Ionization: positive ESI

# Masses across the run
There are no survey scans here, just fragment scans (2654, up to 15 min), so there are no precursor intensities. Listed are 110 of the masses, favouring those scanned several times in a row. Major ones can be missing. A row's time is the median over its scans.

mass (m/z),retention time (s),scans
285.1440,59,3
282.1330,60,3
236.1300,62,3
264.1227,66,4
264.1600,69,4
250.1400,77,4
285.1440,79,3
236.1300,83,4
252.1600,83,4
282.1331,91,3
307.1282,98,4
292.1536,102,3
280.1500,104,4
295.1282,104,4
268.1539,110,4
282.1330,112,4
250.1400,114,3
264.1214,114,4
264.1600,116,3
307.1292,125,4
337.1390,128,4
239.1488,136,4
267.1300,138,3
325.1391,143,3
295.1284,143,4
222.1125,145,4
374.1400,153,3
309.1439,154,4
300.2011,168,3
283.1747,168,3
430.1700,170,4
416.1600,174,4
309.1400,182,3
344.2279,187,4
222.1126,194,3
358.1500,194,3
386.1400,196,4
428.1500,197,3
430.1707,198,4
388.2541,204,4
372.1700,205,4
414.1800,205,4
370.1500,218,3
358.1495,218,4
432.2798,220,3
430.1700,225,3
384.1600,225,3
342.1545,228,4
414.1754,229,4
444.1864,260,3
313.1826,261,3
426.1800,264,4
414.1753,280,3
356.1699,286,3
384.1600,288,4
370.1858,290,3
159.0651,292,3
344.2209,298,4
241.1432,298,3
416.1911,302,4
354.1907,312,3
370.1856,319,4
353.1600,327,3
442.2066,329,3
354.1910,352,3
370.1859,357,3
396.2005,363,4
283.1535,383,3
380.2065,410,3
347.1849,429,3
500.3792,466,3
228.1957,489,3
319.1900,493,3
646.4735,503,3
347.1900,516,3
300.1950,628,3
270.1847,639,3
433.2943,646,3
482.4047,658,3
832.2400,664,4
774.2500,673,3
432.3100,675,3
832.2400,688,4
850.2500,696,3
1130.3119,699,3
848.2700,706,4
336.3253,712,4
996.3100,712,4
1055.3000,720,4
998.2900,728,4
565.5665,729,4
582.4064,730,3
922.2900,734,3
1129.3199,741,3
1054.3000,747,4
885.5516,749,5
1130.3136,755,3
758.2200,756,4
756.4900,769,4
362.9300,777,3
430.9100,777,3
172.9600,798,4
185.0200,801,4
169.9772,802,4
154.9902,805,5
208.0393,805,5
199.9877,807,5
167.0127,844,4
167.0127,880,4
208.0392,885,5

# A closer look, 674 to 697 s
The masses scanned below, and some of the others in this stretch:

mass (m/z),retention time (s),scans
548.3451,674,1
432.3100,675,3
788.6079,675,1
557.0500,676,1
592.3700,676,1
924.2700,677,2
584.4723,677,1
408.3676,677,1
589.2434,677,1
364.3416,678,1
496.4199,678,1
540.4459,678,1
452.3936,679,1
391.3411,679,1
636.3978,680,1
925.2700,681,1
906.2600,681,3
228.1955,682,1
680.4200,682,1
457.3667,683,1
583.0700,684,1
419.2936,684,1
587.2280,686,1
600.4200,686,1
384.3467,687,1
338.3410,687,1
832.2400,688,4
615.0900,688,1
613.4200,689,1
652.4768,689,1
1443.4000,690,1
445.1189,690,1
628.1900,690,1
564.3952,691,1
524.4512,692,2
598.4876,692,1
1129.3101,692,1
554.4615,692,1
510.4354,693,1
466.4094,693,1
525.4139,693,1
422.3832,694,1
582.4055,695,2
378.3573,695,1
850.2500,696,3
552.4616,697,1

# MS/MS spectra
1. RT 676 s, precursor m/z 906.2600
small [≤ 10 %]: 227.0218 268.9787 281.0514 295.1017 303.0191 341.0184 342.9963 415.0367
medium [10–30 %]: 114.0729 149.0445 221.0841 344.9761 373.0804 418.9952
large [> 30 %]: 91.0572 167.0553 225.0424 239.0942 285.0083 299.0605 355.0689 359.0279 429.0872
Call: Reads as siloxane background ion. (p = 0.95)

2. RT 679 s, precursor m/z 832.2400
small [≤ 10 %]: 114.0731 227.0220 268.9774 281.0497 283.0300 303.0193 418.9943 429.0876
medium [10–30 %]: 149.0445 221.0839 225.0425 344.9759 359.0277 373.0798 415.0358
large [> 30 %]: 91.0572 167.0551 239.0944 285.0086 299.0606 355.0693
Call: Reads as siloxane background ion. (p = 0.95)

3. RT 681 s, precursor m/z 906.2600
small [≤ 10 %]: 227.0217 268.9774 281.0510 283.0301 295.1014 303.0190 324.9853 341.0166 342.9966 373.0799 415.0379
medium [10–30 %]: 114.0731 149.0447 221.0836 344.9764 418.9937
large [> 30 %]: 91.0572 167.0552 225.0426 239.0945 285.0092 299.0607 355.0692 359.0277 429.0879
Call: Reads as siloxane background ion. (p = 0.95)

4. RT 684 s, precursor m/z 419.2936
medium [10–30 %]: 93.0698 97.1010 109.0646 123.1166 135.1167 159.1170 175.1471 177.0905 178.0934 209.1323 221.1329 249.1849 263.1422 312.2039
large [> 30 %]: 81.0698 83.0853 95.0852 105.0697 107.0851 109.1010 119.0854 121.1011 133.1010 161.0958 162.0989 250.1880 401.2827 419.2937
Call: Best ion formula, uncertain: C29H39O2+. This scan alone may not settle the call. (p = 0.90).
Peaks:
81.0698: C6H9+
83.0853: C6H11+
93.0698: C7H9+
95.0852: C7H11+
97.1010: C7H13+
105.0697: C8H9+
107.0851: C8H11+
109.0646: C7H9O+
109.1010: C8H13+
119.0854: C9H11+
121.1011: C9H13+
123.1166: C9H15+
133.1010: C10H13+
135.1167: C10H15+
159.1170: C12H15+
161.0958: C11H13O+
175.1471: C13H19+
177.0905: C11H13O2+
209.1323: C16H17+
221.1329: C17H17+ loss of C12H22O2
249.1849: C16H25O2+ loss of C13H14
263.1422: C19H19O+ loss of C10H20O
401.2827: C29H37O+ loss of H2O
419.2937: C29H39O2+ (precursor)

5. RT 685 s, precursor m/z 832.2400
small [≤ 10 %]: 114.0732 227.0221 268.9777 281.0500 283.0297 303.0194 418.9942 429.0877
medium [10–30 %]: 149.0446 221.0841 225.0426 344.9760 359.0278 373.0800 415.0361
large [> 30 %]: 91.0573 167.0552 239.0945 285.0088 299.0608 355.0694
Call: Reads as siloxane background ion. (p = 0.95)

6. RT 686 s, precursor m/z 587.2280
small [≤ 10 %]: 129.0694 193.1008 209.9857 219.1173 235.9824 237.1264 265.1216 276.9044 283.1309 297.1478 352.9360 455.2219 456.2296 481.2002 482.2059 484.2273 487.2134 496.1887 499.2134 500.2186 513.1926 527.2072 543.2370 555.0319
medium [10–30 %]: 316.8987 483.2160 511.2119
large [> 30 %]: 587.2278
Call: Best ion formula, uncertain: C35H31N4O5+. (p = 0.74).
Peaks:
129.0694: C10H9+
193.1008: C15H13+
219.1173: C17H15+
237.1264: C17H17O+
265.1216: C18H17O2+
297.1478: C19H21O3+
482.2059: C29H28N3O4+ loss of C6H3NO
484.2273: C34H30NO2+ loss of CHN3O3
496.1887: C34H26NO3+ loss of CH5N3O2
511.2119: C33H27N4O2+ loss of C2H4O3
527.2072: C33H27N4O3+ loss of C2H4O2
543.2370: C34H31N4O3+ loss of CO2
587.2278: C35H31N4O5+ (precursor)

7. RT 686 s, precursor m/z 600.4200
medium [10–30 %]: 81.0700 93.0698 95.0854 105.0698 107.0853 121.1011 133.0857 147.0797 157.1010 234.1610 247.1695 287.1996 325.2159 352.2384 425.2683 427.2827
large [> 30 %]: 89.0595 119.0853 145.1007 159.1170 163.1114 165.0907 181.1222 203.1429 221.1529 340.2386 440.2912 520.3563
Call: Fragments with one fitting formula: 163.1114 C11H15O+, 159.1170 C12H15+, 157.1010 C12H13+, 145.1007 C11H13+, 133.0857 C6H13O3+, 121.1011 C9H13+, 119.0853 C9H11+, 107.0853 C8H11+, 105.0698 C8H9+, 95.0854 C7H11+, 93.0698 C7H9+, 89.0595 C4H9O2+, 81.0700 C6H9+. No confident formula. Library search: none.

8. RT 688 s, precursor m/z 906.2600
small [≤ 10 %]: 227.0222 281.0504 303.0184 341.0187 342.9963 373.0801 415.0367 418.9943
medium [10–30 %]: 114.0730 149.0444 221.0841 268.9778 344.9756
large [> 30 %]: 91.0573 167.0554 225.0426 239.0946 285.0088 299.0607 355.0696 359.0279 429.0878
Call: Reads as siloxane background ion. (p = 0.95)

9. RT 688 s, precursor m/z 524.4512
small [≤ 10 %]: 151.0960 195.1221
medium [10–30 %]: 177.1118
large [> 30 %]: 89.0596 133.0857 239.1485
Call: Likely formula C28H58O7 ([M+NH4]+, ion C28H62NO7+). (p = 0.78).
Peaks:
151.0960: C6H15O4+
195.1221: C8H19O5+
239.1485: C10H23O6+
Chance of each structure for C28H58O7 [M+NH4]+:
CCCCCCCCCCCCCCCCOCCOCCOCCOCCOCCOCCO 0.24
CCCCCCCCCCCCCCCCC(O)COCCOCCOCCOCCOCCO (in silico) 0.03
something else 0.73

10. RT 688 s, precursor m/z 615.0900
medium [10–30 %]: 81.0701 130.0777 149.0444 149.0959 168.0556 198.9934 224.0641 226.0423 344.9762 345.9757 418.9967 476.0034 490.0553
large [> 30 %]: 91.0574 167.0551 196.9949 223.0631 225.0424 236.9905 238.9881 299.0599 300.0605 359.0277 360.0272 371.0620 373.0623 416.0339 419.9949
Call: Fragments with one fitting formula: 149.0959 C10H13O+, 81.0701 C6H9+. No confident formula. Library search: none.

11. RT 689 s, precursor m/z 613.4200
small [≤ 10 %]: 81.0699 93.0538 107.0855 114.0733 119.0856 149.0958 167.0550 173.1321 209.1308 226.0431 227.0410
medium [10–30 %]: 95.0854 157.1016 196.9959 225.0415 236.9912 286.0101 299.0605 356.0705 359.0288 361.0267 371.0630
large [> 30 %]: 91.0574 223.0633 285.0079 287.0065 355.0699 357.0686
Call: Fragments with one fitting formula: 173.1321 C13H17+, 157.1016 C12H13+, 149.0958 C10H13O+, 119.0856 C9H11+, 107.0855 C8H11+, 95.0854 C7H11+, 93.0538 C3H9O3+, 81.0699 C6H9+. No confident formula. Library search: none.

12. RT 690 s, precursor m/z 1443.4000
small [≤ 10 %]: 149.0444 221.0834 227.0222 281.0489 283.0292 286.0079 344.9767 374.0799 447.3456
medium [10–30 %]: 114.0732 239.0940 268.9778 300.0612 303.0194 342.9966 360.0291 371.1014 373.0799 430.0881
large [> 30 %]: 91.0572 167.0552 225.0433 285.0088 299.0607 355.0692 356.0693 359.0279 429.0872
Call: Reads as siloxane background ion. (p = 0.95)

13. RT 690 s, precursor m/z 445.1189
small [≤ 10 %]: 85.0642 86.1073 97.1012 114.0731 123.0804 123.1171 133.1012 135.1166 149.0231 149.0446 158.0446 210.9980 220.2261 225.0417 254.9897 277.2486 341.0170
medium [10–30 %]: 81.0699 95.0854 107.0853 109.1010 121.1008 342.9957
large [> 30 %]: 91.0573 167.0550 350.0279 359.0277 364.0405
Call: Fragments with one fitting formula: 135.1166 C10H15+, 133.1012 C10H13+, 123.1171 C9H15+, 123.0804 C8H11O+, 121.1008 C9H13+, 109.1010 C8H13+, 107.0853 C8H11+, 97.1012 C7H13+, 95.0854 C7H11+, 81.0699 C6H9+. No confident formula. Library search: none.

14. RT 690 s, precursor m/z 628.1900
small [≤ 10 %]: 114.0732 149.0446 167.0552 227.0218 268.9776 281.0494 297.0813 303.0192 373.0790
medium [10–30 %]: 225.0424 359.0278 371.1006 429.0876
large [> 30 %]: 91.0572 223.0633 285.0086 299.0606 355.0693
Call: Reads as siloxane background ion. (p = 0.95)

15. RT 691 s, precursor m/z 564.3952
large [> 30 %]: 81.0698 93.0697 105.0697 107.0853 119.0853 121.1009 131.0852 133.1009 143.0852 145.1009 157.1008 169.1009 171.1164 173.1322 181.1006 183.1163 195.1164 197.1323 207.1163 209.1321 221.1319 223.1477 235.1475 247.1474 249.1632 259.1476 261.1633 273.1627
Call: Fragments with one fitting formula: 173.1322 C13H17+, 171.1164 C13H15+, 169.1009 C13H13+, 157.1008 C12H13+, 145.1009 C11H13+, 143.0852 C11H11+, 133.1009 C10H13+, 131.0852 C10H11+, 121.1009 C9H13+, 119.0853 C9H11+, 107.0853 C8H11+, 105.0697 C8H9+, 93.0697 C7H9+, 81.0698 C6H9+. No confident formula. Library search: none.

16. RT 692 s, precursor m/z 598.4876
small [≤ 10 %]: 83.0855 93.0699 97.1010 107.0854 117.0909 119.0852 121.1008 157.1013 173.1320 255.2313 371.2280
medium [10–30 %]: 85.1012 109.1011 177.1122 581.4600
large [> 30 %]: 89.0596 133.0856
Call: Tentatively CCCCCCCCCCCCCCCOCCOCCOCCOCCOCCOCCOCCOCCO or a related isomer (C31H64O9, [M+NH4]+). (p = 0.51).
Peaks:
83.0855: C6H11+
85.1012: C6H13+
93.0699: C7H9+
97.1010: C7H13+
107.0854: C8H11+
109.1011: C8H13+
117.0909: C6H13O2+
119.0852: C9H11+
121.1008: C9H13+
157.1013: C12H13+
173.1320: C13H17+
255.2313: C16H31O2+
371.2280: C16H35O9+
581.4600: C31H65O9+ loss of NH3
Chance of each structure for C31H64O9 [M+NH4]+:
CCCCCCCCCCCCCCCOCCOCCOCCOCCOCCOCCOCCOCCO 0.35
something else 0.65

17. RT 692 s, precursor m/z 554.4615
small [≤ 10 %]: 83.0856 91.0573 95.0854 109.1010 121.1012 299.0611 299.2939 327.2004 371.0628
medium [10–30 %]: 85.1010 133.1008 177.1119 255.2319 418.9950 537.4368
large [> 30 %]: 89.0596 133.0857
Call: Tentatively CCCCCCCCCCCCCCCOCCOCCOCCOCCOCCOCCOCCO or a related isomer (C29H60O8, [M+NH4]+). (p = 0.51).
Peaks:
83.0856: C6H11+
85.1010: C6H13+
95.0854: C7H11+
109.1010: C8H13+
121.1012: C9H13+
133.1008: C10H13+
255.2319: C16H31O2+
299.2939: C19H39O2+
327.2004: C14H31O8+
537.4368: C29H61O8+ loss of NH3
Chance of each structure for C29H60O8 [M+NH4]+:
CCCCCCCCCCCCCCCOCCOCCOCCOCCOCCOCCOCCO 0.42
something else 0.58

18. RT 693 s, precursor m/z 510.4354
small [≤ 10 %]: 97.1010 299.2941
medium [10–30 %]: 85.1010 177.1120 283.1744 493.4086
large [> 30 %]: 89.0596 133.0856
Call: Likely formula C27H56O7 ([M+NH4]+, ion C27H60NO7+). (p = 0.98).
Peaks:
85.1010: C6H13+
97.1010: C7H13+
283.1744: C12H27O7+
493.4086: C27H57O7+ loss of NH3
Chance of each structure for C27H56O7 [M+NH4]+:
CCCCCCCCCCCCCCCOCCOCCOCCOCCOCCOCCO 0.50
something else 0.50

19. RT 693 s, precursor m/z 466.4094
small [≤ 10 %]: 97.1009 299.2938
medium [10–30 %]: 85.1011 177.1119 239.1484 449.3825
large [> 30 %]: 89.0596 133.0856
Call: Tentatively CCCCCCCCCCCCCCCOCCOCCOCCOCCOCCO or a related isomer (C25H52O6, [M+NH4]+). (p = 0.54).
Peaks:
85.1011: C6H13+
97.1009: C7H13+
239.1484: C10H23O6+
449.3825: C25H53O6+ loss of NH3

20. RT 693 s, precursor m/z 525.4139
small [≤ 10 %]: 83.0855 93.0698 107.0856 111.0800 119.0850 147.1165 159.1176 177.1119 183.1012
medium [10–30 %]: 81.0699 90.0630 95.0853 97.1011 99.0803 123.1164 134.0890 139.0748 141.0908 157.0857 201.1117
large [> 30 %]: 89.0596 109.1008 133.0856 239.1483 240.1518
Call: Fragments with one fitting formula: 157.0857 C8H13O3+, 141.0908 C8H13O2+, 123.1164 C9H15+, 109.1008 C8H13+, 99.0803 C6H11O+, 97.1011 C7H13+, 95.0853 C7H11+, 93.0698 C7H9+, 89.0596 C4H9O2+, 83.0855 C6H11+, 81.0699 C6H9+. No confident formula. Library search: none.

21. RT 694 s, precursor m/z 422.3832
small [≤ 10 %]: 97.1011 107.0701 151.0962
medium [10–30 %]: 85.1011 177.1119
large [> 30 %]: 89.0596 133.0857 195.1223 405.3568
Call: Tentatively 2-[2-[2-(2-pentadecoxyethoxy)ethoxy]ethoxy]ethanol, CCCCCCCCCCCCCCCOCCOCCOCCOCCO or a related isomer (C23H48O5, [M+NH4]+). (p = 0.52). Class: Organooxygen compounds.
Peaks:
85.1011: C6H13+
97.1011: C7H13+
107.0701: C4H11O3+
151.0962: C6H15O4+
195.1223: C8H19O5+
405.3568: C23H49O5+ loss of NH3

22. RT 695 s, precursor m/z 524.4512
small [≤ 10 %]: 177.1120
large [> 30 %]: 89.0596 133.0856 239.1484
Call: Likely formula C28H58O7 ([M+NH4]+, ion C28H62NO7+). (p = 0.77).
Peaks:
239.1484: C10H23O6+
Chance of each structure for C28H58O7 [M+NH4]+:
CCCCCCCCCCCCCCCCOCCOCCOCCOCCOCCOCCO 0.24
CCCCCCCCCCCCCCCCC(O)COCCOCCOCCOCCOCCO (in silico) 0.03
something else 0.73

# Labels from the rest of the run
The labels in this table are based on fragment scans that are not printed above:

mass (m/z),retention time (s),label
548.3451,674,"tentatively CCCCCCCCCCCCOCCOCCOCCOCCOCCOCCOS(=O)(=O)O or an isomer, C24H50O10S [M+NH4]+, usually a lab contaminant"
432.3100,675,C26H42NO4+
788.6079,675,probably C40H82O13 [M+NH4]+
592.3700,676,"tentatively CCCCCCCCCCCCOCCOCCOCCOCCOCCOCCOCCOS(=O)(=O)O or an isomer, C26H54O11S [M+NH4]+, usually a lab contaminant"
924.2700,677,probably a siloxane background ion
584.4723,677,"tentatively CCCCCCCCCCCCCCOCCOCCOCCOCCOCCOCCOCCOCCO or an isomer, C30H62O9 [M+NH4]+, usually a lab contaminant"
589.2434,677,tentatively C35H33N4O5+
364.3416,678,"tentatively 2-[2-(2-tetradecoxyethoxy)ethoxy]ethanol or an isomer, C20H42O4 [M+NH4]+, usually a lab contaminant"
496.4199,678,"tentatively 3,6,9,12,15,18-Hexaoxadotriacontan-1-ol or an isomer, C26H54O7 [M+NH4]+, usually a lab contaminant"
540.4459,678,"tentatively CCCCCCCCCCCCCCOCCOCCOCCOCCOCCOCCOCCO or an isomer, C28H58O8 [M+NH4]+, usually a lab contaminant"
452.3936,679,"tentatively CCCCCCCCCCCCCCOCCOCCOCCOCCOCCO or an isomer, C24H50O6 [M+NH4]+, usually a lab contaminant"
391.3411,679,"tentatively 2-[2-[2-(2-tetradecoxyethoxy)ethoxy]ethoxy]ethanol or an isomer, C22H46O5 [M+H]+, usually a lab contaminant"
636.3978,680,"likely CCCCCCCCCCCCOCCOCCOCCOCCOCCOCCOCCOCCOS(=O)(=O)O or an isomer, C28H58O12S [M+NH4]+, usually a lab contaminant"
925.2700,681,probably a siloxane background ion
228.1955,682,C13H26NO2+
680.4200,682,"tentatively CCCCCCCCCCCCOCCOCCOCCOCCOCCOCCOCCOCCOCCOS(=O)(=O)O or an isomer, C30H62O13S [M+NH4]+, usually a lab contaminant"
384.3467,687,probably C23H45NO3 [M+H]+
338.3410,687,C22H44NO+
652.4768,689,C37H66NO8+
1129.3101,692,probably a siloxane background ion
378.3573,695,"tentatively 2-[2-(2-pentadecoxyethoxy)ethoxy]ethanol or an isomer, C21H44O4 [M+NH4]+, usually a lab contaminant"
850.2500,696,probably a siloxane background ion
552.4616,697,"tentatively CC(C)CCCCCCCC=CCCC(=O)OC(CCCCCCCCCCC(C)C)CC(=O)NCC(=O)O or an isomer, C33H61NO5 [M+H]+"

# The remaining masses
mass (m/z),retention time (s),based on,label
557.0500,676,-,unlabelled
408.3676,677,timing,"probably [M+NH4]+ of the molecule that gives 391.3411 (C22H46O5), usually a lab contaminant"
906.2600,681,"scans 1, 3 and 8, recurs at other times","probably a siloxane background ion (perhaps background, or a peak's tail)"
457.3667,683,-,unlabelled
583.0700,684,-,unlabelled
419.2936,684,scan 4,tentatively C29H39O2+
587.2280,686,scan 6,tentatively C35H31N4O5+
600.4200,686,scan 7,unlabelled
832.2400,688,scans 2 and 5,probably a siloxane background ion
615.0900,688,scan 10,unlabelled
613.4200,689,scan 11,unlabelled
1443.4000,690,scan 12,probably a siloxane background ion
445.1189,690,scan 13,unlabelled
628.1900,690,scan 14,probably a siloxane background ion
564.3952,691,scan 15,unlabelled
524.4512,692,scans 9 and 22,probably C28H58O7 [M+NH4]+
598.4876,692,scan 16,"tentatively CCCCCCCCCCCCCCCOCCOCCOCCOCCOCCOCCOCCOCCO or an isomer, C31H64O9 [M+NH4]+, usually a lab contaminant"
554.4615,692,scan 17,"tentatively CCCCCCCCCCCCCCCOCCOCCOCCOCCOCCOCCOCCO or an isomer, C29H60O8 [M+NH4]+, usually a lab contaminant"
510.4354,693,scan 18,"probably C27H56O7 [M+NH4]+, in a PEG-type series, so probably a contaminant"
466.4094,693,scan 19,"tentatively CCCCCCCCCCCCCCCOCCOCCOCCOCCOCCO or an isomer, C25H52O6 [M+NH4]+, usually a lab contaminant"
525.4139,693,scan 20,unlabelled
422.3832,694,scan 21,"tentatively 2-[2-[2-(2-pentadecoxyethoxy)ethoxy]ethoxy]ethanol or an isomer, C23H48O5 [M+NH4]+, usually a lab contaminant"
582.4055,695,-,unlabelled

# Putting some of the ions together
- At 679 s, 2 masses probably come from one molecule, tentatively 2-[2-[2-(2-tetradecoxyethoxy)ethoxy]ethoxy]ethanol or an isomer (C22H46O5), usually a lab contaminant: 391.3411 [M+H]+ and 408.3676 [M+NH4]+.